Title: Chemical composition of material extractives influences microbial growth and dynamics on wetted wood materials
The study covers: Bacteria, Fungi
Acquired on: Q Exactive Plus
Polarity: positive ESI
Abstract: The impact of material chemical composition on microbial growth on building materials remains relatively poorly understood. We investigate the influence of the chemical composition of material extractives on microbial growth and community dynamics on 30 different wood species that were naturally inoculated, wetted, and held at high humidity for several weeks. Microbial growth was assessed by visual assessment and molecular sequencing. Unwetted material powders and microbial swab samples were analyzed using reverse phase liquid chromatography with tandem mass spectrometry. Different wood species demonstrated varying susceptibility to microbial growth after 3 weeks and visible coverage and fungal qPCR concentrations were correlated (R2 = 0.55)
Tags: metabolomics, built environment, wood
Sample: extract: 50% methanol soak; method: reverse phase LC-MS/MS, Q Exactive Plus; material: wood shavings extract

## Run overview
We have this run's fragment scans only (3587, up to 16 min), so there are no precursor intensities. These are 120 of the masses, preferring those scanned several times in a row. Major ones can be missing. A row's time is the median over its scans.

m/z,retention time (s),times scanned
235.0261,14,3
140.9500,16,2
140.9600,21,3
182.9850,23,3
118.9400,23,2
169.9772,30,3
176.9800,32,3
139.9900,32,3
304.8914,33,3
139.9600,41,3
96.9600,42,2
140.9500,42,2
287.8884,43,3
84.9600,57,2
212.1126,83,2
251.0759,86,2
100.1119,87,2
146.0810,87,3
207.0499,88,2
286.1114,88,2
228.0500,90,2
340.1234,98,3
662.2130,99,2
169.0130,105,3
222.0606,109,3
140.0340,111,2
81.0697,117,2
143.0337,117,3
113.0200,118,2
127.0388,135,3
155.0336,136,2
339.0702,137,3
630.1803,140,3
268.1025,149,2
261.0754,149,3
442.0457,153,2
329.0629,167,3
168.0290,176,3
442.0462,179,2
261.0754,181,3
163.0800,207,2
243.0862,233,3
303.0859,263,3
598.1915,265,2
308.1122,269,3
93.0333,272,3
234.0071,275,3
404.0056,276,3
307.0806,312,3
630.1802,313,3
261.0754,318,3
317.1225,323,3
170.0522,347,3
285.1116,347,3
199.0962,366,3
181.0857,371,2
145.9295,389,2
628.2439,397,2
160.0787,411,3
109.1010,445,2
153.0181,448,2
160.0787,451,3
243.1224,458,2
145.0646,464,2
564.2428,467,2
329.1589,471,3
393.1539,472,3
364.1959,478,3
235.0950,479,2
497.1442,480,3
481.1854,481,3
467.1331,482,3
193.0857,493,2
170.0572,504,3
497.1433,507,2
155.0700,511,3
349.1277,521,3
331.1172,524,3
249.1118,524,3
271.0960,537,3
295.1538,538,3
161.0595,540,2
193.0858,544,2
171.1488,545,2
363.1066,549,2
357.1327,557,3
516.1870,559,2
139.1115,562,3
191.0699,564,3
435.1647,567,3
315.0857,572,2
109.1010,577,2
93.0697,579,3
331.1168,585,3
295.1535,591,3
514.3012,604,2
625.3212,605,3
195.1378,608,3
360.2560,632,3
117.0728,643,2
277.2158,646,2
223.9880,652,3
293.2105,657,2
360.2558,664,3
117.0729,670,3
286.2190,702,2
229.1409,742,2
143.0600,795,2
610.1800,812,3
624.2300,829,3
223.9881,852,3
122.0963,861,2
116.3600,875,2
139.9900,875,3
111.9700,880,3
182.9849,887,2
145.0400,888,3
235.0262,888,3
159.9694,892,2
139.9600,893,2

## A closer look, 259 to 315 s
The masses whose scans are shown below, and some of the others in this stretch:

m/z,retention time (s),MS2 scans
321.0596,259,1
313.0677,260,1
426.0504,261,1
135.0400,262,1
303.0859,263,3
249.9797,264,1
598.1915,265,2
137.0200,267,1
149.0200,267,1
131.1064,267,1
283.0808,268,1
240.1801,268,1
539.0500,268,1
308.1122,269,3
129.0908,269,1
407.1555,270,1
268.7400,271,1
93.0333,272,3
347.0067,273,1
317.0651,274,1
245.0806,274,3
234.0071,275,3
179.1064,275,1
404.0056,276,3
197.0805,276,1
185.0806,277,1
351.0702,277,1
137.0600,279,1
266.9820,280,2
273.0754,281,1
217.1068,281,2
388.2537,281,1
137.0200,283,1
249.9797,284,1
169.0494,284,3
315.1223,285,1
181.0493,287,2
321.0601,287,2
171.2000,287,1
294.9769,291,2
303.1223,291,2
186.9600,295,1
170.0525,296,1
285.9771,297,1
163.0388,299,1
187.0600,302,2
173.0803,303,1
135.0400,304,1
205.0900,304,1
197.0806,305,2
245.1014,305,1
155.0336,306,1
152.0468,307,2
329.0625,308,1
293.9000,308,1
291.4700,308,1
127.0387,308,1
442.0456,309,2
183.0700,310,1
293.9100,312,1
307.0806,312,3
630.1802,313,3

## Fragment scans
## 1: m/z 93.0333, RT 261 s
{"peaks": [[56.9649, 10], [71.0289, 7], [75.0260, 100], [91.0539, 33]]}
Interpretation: The ion is C6H5O+. This ion alone may not settle the call.

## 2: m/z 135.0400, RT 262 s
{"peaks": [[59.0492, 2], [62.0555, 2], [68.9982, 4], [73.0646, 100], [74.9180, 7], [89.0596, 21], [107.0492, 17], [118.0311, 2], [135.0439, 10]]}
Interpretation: Formula: undetermined. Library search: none.

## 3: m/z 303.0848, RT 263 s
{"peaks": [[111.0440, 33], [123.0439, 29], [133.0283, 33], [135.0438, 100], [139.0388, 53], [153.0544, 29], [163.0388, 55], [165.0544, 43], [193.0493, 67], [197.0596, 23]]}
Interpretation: The ion is C16H15O6+. Confidence 1.00.
Fragment ions:
- 111.0440 C6H7O2+
- 123.0439 C7H7O2+
- 133.0283 C8H5O2+
- 135.0438 C8H7O2+
- 139.0388 C7H7O3+
- 153.0544 C8H9O3+
- 163.0388 C9H7O3+
- 165.0544 C9H9O3+
- 193.0493 C10H9O4+
- 197.0596 C13H9O2+

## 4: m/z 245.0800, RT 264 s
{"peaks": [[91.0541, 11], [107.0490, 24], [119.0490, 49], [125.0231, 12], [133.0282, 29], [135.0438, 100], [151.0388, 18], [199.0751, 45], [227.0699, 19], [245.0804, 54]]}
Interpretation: C14H12O4, [M+H]+: piceatannol or an isomer (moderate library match). Oc1cc(O)cc(C=Cc2ccc(O)c(O)c2)c1.
Fragment ions:
- 107.0490 C7H7O+
- 135.0438 C8H7O2+
- 199.0751 C13H11O2+ (CH2O2 lost)
- 227.0699 C14H11O3+ (H2O lost)
- 245.0804 precursor

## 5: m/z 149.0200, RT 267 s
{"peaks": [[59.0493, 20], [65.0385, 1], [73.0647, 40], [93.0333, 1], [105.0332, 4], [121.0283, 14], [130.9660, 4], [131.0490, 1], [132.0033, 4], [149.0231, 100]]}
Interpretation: Formula: undetermined. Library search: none.

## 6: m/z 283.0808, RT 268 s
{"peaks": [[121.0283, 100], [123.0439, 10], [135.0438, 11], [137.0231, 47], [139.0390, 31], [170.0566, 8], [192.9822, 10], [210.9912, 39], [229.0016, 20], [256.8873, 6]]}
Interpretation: Best ion formula, uncertain: C13H15O7+. Confidence 0.69.
Fragment ions:
- 121.0283 C7H5O2+
- 123.0439 C7H7O2+
- 135.0438 C8H7O2+
- 137.0231 C7H5O3+
- 139.0390 C7H7O3+

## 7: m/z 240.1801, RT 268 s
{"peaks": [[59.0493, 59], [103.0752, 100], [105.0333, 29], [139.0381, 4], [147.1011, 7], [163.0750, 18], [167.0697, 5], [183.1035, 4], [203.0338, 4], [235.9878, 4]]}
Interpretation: Tetraglyme, COCCOCCOCCOCCOC; C10H22O5, [M+NH4]+. No standard was run. Confidence 0.96. Class: Organooxygen compounds.
Fragment ions:
- 59.0493 C3H7O+
- 103.0752 C5H11O2+ from *CCOCCOC
- 147.1011 C7H15O3+ from *CCOCCOCCOC
Chance of each structure for C10H22O5 [M+NH4]+:
- Tetraglyme, COCCOCCOCCOCCOC: 0.96
- other: 0.04

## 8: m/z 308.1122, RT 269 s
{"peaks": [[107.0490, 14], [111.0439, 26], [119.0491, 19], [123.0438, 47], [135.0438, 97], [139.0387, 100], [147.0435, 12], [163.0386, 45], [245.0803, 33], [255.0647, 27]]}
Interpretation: Likely formula C15H14O6 ([M+NH4]+, ion C15H18NO6+). Confidence 0.98.
Fragment ions:
- 107.0490 C7H7O+
- 111.0439 C6H7O2+
- 119.0491 C8H7O+
- 123.0438 C7H7O2+
- 135.0438 C8H7O2+
- 139.0387 C7H7O3+
- 147.0435 C9H7O2+
- 163.0386 C9H7O3+
- 245.0803 C14H13O4+ (CH5NO2 lost)
- 255.0647 C15H11O4+ (2 H2O + NH3 lost)
Chance of each structure for C15H14O6 [M+NH4]+:
- O=C(O)C(Cc1ccc(O)c(O)c1)c1ccc(O)c(O)c1 (in silico): 0.12
- 3,4,2',4',alpha-Pentahydroxydihydrochalcone, O=C(c1ccc(O)cc1O)C(O)Cc1ccc(O)c(O)c1: 0.03
- 2-(3,4-dihydroxyphenyl)-3,4-dihydro-2H-chromene-3,4,8-triol, Oc1ccc(C2Oc3c(O)cccc3C(O)C2O)cc1O: 0.03
- other: 0.82

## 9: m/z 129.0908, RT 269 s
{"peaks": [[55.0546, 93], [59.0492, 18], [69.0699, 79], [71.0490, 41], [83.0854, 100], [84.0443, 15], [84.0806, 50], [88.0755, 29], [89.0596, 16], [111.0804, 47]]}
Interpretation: Precursor loses H2O to 111.0804, CH2O2 to 83.0854, C2H4O2 to 69.0699. Small ions: 111.0804 C7H11O+, 89.0596 C4H9O2+, 88.0755 C4H10NO+, 84.0806 C5H10N+, 84.0443 C4H6NO+, 83.0854 C6H11+, 71.0490 C4H7O+, 69.0699 C5H9+, 59.0492 C3H7O+, 55.0546 C4H7+. Commonly read as 89.0596 (polyethylene glycol unit), 84.0806 (lysine or pipecolate immonium), 84.0443 (glutamate or glutamine fragment), though other structures fit. Formula: undetermined. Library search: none.

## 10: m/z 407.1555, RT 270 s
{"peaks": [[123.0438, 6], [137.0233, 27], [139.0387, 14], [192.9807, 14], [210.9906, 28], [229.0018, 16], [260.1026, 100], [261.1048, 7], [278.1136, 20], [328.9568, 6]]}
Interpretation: Precursor loses C5H7NO3 to 278.1136. Small ions: 139.0387 C7H7O3+, 123.0438 C7H7O2+. Formula: undetermined. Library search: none.

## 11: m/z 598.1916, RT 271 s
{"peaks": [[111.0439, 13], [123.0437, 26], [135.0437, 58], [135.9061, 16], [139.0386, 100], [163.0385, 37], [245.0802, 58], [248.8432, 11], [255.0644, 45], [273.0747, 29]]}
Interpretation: Appears at about the same time as scan 8, and together they fit one molecule, C15H14O6, as [M+NH4]+ there and [2M+NH4]+ here. The ion is then C30H32NO12+.
Fragment ions:
- 111.0439 C6H7O2+
- 123.0437 C7H7O2+
- 135.0437 C8H7O2+
- 139.0386 C7H7O3+
- 163.0385 C9H7O3+
- 245.0802 C14H13O4+
- 255.0644 C15H11O4+
- 273.0747 C15H13O5+

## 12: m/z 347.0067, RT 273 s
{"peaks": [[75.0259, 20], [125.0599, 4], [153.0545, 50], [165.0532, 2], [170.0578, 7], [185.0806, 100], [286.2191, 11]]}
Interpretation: Small ions: 153.0545 C8H9O3+. Formula candidates: C10H13ClN2NaO6S+, score 0.20. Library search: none.

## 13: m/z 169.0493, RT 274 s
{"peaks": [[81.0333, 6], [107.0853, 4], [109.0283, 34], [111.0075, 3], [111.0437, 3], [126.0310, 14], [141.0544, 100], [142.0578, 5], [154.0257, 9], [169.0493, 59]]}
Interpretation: The ion is C8H9O4+. Confidence 1.00.
Fragment ions:
- 81.0333 C5H5O+ (C3H4O3 lost)
- 109.0283 C6H5O2+ (C2H4O2 lost)
- 126.0310 C6H6O3+•
- 141.0544 C7H9O3+ (CO lost)
- 169.0493 precursor

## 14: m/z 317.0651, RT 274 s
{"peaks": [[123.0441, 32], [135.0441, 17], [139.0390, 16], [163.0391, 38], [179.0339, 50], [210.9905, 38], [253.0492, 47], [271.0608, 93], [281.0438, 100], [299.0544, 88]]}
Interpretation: The ion is C16H13O7+. Confidence 0.99.
Fragment ions:
- 123.0441 C7H7O2+
- 135.0441 C8H7O2+
- 139.0390 C7H7O3+
- 163.0391 C9H7O3+
- 179.0339 C9H7O4+
- 253.0492 C15H9O4+ (CH2O2 + H2O lost)
- 271.0608 C15H11O5+ (CH2O2 lost)
- 281.0438 C16H9O5+ (2 H2O lost)
- 299.0544 C16H11O6+ (H2O lost)

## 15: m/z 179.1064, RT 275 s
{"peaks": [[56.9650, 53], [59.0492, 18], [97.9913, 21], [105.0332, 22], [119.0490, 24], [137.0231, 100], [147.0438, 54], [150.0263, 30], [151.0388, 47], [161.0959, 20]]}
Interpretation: Likely formula C11H14O2 ([M+H]+, ion C11H15O2+). Some main peaks are unassigned, so the spectrum may be mixed.

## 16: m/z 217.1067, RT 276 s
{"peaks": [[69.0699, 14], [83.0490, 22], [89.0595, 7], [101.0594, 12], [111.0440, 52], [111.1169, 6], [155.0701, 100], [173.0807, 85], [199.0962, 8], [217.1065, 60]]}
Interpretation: The ion is C10H17O5+. Confidence 0.99.
Fragment ions:
- 69.0699 C5H9+
- 83.0490 C5H7O+
- 89.0595 C4H9O2+
- 101.0594 C5H9O2+
- 111.0440 C6H7O2+
- 111.1169 C8H15+
- 155.0701 C8H11O3+ (C2H6O2 lost)
- 173.0807 C8H13O4+ (C2H4O lost)
- 199.0962 C10H15O4+ (H2O lost)
- 217.1065 precursor

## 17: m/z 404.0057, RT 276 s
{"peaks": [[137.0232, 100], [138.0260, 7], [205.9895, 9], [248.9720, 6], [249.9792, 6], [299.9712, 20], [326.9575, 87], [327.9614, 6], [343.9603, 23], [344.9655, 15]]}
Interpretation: Reads as inorganic or metal-containing ion. Confidence 0.80.

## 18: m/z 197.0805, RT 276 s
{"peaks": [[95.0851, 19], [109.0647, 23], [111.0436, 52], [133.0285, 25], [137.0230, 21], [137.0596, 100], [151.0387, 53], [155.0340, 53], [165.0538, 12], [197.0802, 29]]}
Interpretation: Likely formula C10H12O4 ([M+H]+, ion C10H13O4+). Confidence 0.84.
Fragment ions:
- 95.0851 C7H11+
- 109.0647 C7H9O+ (C3H4O3 lost)
- 111.0436 C6H7O2+ (C4H6O2 lost)
- 133.0285 C8H5O2+
- 137.0230 C7H5O3+ (C3H8O lost)
- 137.0596 C8H9O2+ (C2H4O2 lost)
- 151.0387 C8H7O3+ (C2H6O lost)
- 155.0340 C7H7O4+ (C3H6 lost)
- 165.0538 C9H9O3+ (CH4O lost)
- 197.0802 precursor

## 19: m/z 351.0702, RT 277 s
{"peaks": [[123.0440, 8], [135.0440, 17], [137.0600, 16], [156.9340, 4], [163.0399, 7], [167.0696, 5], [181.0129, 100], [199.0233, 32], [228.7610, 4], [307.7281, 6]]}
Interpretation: Best ion formula, uncertain: C16H15O9+. Confidence 0.53.
Fragment ions:
- 123.0440 C7H7O2+
- 135.0440 C8H7O2+
- 137.0600 C8H9O2+
- 167.0696 C9H11O3+
- 181.0129 C8H5O5+
- 199.0233 C8H7O6+

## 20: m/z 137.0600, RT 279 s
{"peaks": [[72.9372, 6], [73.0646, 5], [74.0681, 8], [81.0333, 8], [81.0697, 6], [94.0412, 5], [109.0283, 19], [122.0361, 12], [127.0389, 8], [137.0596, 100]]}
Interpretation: The ion is C8H9O2+. Confidence 0.92.
Fragment ions:
- 81.0333 C5H5O+ (C3H4O lost)
- 81.0697 C6H9+ (C2O2 lost)
- 94.0412 C6H6O+•
- 109.0283 C6H5O2+ (C2H4 lost)
- 122.0361 C7H6O2+•
- 137.0596 precursor
Chance of each structure for C8H8O2 [M+H]+:
- Benzyl formate, O=COCc1ccccc1: 0.14
- other: 0.86

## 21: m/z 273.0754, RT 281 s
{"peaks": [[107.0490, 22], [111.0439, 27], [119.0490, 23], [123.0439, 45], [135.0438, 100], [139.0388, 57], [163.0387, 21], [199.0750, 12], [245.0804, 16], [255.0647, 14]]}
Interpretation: Level 3: related to the [M+H]+ ion of Dihydrodaidzein, O=C1c2ccc(O)cc2OCC1c1ccc(O)cc1, with +O (+15.9949 Da). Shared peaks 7, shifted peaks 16. So [M+H]+ of C15H12O5. Likely change: an extra oxygen (hydroxylated or oxidized form). Treat the relationship as a lead only.
Fragment ions:
- 107.0490 C7H7O+
- 111.0439 C6H7O2+
- 119.0490 C8H7O+
- 123.0439 C7H7O2+
- 135.0438 C8H7O2+
- 139.0388 C7H7O3+
- 163.0387 C9H7O3+
- 199.0750 C13H11O2+ (C2H2O3 lost)
- 245.0804 C14H13O4+ (CO lost)
- 255.0647 C15H11O4+ (H2O lost)

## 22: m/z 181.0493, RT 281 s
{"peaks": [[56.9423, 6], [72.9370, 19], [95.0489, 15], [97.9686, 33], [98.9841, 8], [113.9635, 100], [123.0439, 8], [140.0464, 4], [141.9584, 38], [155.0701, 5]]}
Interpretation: Best ion formula, uncertain: C9H9O4+. This scan alone may not settle the call. Some main peaks are unassigned, so the spectrum may be mixed.

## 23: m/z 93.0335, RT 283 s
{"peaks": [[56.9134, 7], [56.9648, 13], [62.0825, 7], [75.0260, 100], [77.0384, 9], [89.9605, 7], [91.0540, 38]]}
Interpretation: The ion is C6H5O+. This ion alone may not settle the call.

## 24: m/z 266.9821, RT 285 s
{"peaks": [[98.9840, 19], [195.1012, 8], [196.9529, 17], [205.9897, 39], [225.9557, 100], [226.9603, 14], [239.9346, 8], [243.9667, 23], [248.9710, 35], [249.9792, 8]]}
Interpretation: Reads as inorganic or metal-containing ion. Confidence 0.80.

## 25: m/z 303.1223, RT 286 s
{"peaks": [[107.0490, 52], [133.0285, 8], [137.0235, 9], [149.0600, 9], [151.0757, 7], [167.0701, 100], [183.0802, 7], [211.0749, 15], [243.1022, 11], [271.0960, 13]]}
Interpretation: The ion is C17H19O5+. Confidence 1.00.
Fragment ions:
- 107.0490 C7H7O+
- 133.0285 C8H5O2+
- 137.0235 C7H5O3+
- 149.0600 C9H9O2+
- 151.0757 C9H11O2+
- 167.0701 C9H11O3+
- 183.0802 C13H11O+
- 211.0749 C14H11O2+ (C3H8O3 lost)
- 243.1022 C15H15O3+ (C2H4O2 lost)
- 271.0960 C16H15O4+ (CH4O lost)

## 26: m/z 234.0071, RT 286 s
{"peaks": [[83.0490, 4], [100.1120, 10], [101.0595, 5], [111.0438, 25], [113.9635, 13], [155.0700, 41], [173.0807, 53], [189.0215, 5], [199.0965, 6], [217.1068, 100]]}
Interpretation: Small ions: 111.0438 C6H7O2+. Formula: undetermined. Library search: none.

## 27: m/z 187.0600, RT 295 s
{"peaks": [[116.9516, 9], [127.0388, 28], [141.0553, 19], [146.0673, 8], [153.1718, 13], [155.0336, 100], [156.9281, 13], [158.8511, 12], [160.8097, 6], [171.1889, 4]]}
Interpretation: Likely formula C8H10O5 ([M+H]+, ion C8H11O5+). Confidence 0.92.
Fragment ions:
- 127.0388 C6H7O3+ (C2H4O2 lost)
- 141.0553 C7H9O3+ (CH2O2 lost)
- 155.0336 C7H7O4+ (CH4O lost)
Chance of each structure for C8H10O5 [M+H]+:
- methyl 2-(3-methoxy-5-oxo-2H-furan-2-yl)acetate, COC(=O)CC1OC(=O)C=C1OC: 0.32
- methyl 5-hydroxy-4,5-dimethyl-2-oxofuran-3-carboxylate, COC(=O)C1=C(C)C(C)(O)OC1=O: 0.04
- other: 0.64

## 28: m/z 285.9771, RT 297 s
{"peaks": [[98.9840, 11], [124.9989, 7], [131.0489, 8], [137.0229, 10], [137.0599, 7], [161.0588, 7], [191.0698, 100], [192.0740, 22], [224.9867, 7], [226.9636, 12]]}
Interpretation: Formula: undetermined. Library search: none.

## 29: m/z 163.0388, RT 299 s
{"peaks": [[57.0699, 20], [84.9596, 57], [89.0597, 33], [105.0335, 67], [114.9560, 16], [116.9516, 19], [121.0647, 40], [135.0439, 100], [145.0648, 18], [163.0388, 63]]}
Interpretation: The ion is C9H7O3+.

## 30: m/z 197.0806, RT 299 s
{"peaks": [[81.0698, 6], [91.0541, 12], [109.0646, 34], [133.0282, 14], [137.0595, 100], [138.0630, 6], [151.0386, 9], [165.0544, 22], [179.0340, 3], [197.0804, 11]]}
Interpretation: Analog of 2,6-Dimethoxy-4-methylphenol (COc1cc(C)cc(OC)c1O); mass difference +27.9949, +CO. 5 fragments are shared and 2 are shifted. Formula C10H12O4, [M+H]+. The link is tentative.
Fragment ions:
- 81.0698 C6H9+
- 91.0541 C7H7+
- 109.0646 C7H9O+ (C3H4O3 lost)
- 137.0595 C8H9O2+ (C2H4O2 lost)
- 165.0544 C9H9O3+ (CH4O lost)
- 197.0804 precursor

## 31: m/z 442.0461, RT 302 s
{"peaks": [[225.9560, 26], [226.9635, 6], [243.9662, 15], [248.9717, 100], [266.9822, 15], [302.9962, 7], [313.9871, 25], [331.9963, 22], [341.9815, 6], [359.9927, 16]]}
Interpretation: Reads as inorganic or metal-containing ion. Confidence 0.80.

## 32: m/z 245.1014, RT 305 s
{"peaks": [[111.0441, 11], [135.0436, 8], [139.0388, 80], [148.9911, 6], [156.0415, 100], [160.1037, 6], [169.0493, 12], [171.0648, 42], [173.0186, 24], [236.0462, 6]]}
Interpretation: Likely formula C11H16O6 ([M+H]+, ion C11H17O6+). Confidence 0.94.
Fragment ions:
- 111.0441 C6H7O2+
- 135.0436 C8H7O2+
- 139.0388 C7H7O3+
- 156.0415 C7H8O4+•
- 169.0493 C8H9O4+ (C3H8O2 lost)
- 171.0648 C8H11O4+ (C3H6O2 lost)
Chance of each structure for C11H16O6 [M+H]+:
- 3-(4-hydroxy-3,5-dimethoxyphenoxy)propane-1,2-diol, COc1cc(OCC(O)CO)cc(OC)c1O: 0.15
- COc1cc(O)cc(OC)c1OCC(O)CO (in silico): 0.03
- other: 0.82

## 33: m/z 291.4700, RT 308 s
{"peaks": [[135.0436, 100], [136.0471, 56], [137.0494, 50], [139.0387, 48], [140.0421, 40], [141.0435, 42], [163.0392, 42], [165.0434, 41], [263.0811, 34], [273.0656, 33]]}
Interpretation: Formula: undetermined. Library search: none.

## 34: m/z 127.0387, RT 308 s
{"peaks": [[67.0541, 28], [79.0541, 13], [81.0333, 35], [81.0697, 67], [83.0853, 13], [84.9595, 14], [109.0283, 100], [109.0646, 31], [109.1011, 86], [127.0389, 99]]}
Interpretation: Best ion formula, uncertain: C6H7O3+. Possibly formed in the source.

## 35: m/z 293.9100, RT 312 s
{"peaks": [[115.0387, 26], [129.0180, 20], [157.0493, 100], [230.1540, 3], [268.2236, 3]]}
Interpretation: Formula: undetermined. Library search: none.

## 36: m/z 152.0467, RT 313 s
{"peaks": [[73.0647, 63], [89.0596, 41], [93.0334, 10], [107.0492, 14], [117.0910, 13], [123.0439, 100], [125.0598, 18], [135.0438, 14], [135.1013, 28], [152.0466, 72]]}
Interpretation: Best ion formula, uncertain: C6H11KNO+. This ion alone may not settle the call. Confidence 0.70.
Fragment ions:
- 73.0647 C4H9O+ (C2H2KN lost)
- 152.0466 precursor

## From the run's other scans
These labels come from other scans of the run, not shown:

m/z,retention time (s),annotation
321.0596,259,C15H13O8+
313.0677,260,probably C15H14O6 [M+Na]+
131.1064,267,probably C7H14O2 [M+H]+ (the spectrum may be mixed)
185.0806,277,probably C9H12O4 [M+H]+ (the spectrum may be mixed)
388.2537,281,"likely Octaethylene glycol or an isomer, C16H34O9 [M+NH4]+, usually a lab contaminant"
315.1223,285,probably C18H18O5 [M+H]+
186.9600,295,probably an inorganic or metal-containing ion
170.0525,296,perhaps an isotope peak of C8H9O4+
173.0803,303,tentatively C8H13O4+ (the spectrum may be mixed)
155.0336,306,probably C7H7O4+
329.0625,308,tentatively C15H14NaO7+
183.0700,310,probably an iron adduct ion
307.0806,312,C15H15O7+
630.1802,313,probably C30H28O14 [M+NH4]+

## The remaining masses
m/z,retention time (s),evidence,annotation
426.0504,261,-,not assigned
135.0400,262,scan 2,not assigned
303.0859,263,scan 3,C16H15O6+
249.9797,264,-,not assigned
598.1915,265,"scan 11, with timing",probably [2M+NH4]+ of the molecule that gives 308.1122 (C15H14O6)
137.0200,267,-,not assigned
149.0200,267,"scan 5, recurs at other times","not assigned (perhaps background, or a peak's tail)"
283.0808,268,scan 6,tentatively C13H15O7+
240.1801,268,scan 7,"Tetraglyme, C10H22O5 [M+NH4]+, usually a lab contaminant"
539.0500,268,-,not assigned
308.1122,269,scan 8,probably C15H14O6 [M+NH4]+
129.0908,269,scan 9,not assigned
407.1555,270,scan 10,not assigned
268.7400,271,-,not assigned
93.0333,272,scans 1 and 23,probably C6H5O+
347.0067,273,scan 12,not assigned
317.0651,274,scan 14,C16H13O7+
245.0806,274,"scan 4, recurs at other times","tentatively piceatannol or an isomer, C14H12O4 [M+H]+ (perhaps background, or a peak's tail)"
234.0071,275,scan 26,not assigned
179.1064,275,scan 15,probably C11H14O2 [M+H]+ (the spectrum may be mixed)
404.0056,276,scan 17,probably an inorganic or metal-containing ion
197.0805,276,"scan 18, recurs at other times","probably C10H12O4 [M+H]+ (perhaps background, or a peak's tail)"
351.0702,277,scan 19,tentatively C16H15O9+
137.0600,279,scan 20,C8H9O2+
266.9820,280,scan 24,probably an inorganic or metal-containing ion
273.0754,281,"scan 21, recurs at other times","probably C15H12O5 [M+H]+ (perhaps background, or a peak's tail)"
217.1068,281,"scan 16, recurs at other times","C10H17O5+ (perhaps background, or a peak's tail)"
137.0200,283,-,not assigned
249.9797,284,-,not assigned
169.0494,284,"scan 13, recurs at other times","C8H9O4+ (perhaps background, or a peak's tail)"
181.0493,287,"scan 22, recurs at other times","tentatively C9H9O4+ (the spectrum may be mixed) (perhaps background, or a peak's tail)"
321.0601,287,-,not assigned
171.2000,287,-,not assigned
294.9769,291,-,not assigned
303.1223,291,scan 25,C17H19O5+
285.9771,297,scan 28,not assigned
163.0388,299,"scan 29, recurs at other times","probably C9H7O3+ (perhaps background, or a peak's tail)"
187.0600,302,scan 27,probably C8H10O5 [M+H]+
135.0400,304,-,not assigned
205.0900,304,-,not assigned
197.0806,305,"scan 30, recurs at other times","probably C10H12O4 [M+H]+ (perhaps background, or a peak's tail)"
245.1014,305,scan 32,probably C11H16O6 [M+H]+
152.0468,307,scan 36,tentatively C6H11KNO+
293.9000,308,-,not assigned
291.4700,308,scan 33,not assigned
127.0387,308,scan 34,tentatively C6H7O3+
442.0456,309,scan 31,probably an inorganic or metal-containing ion
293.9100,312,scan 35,not assigned

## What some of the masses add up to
- At 269 s, 2 masses probably come from one molecule, C15H14O6: 308.1122 [M+NH4]+ and 598.1915 [2M+NH4]+.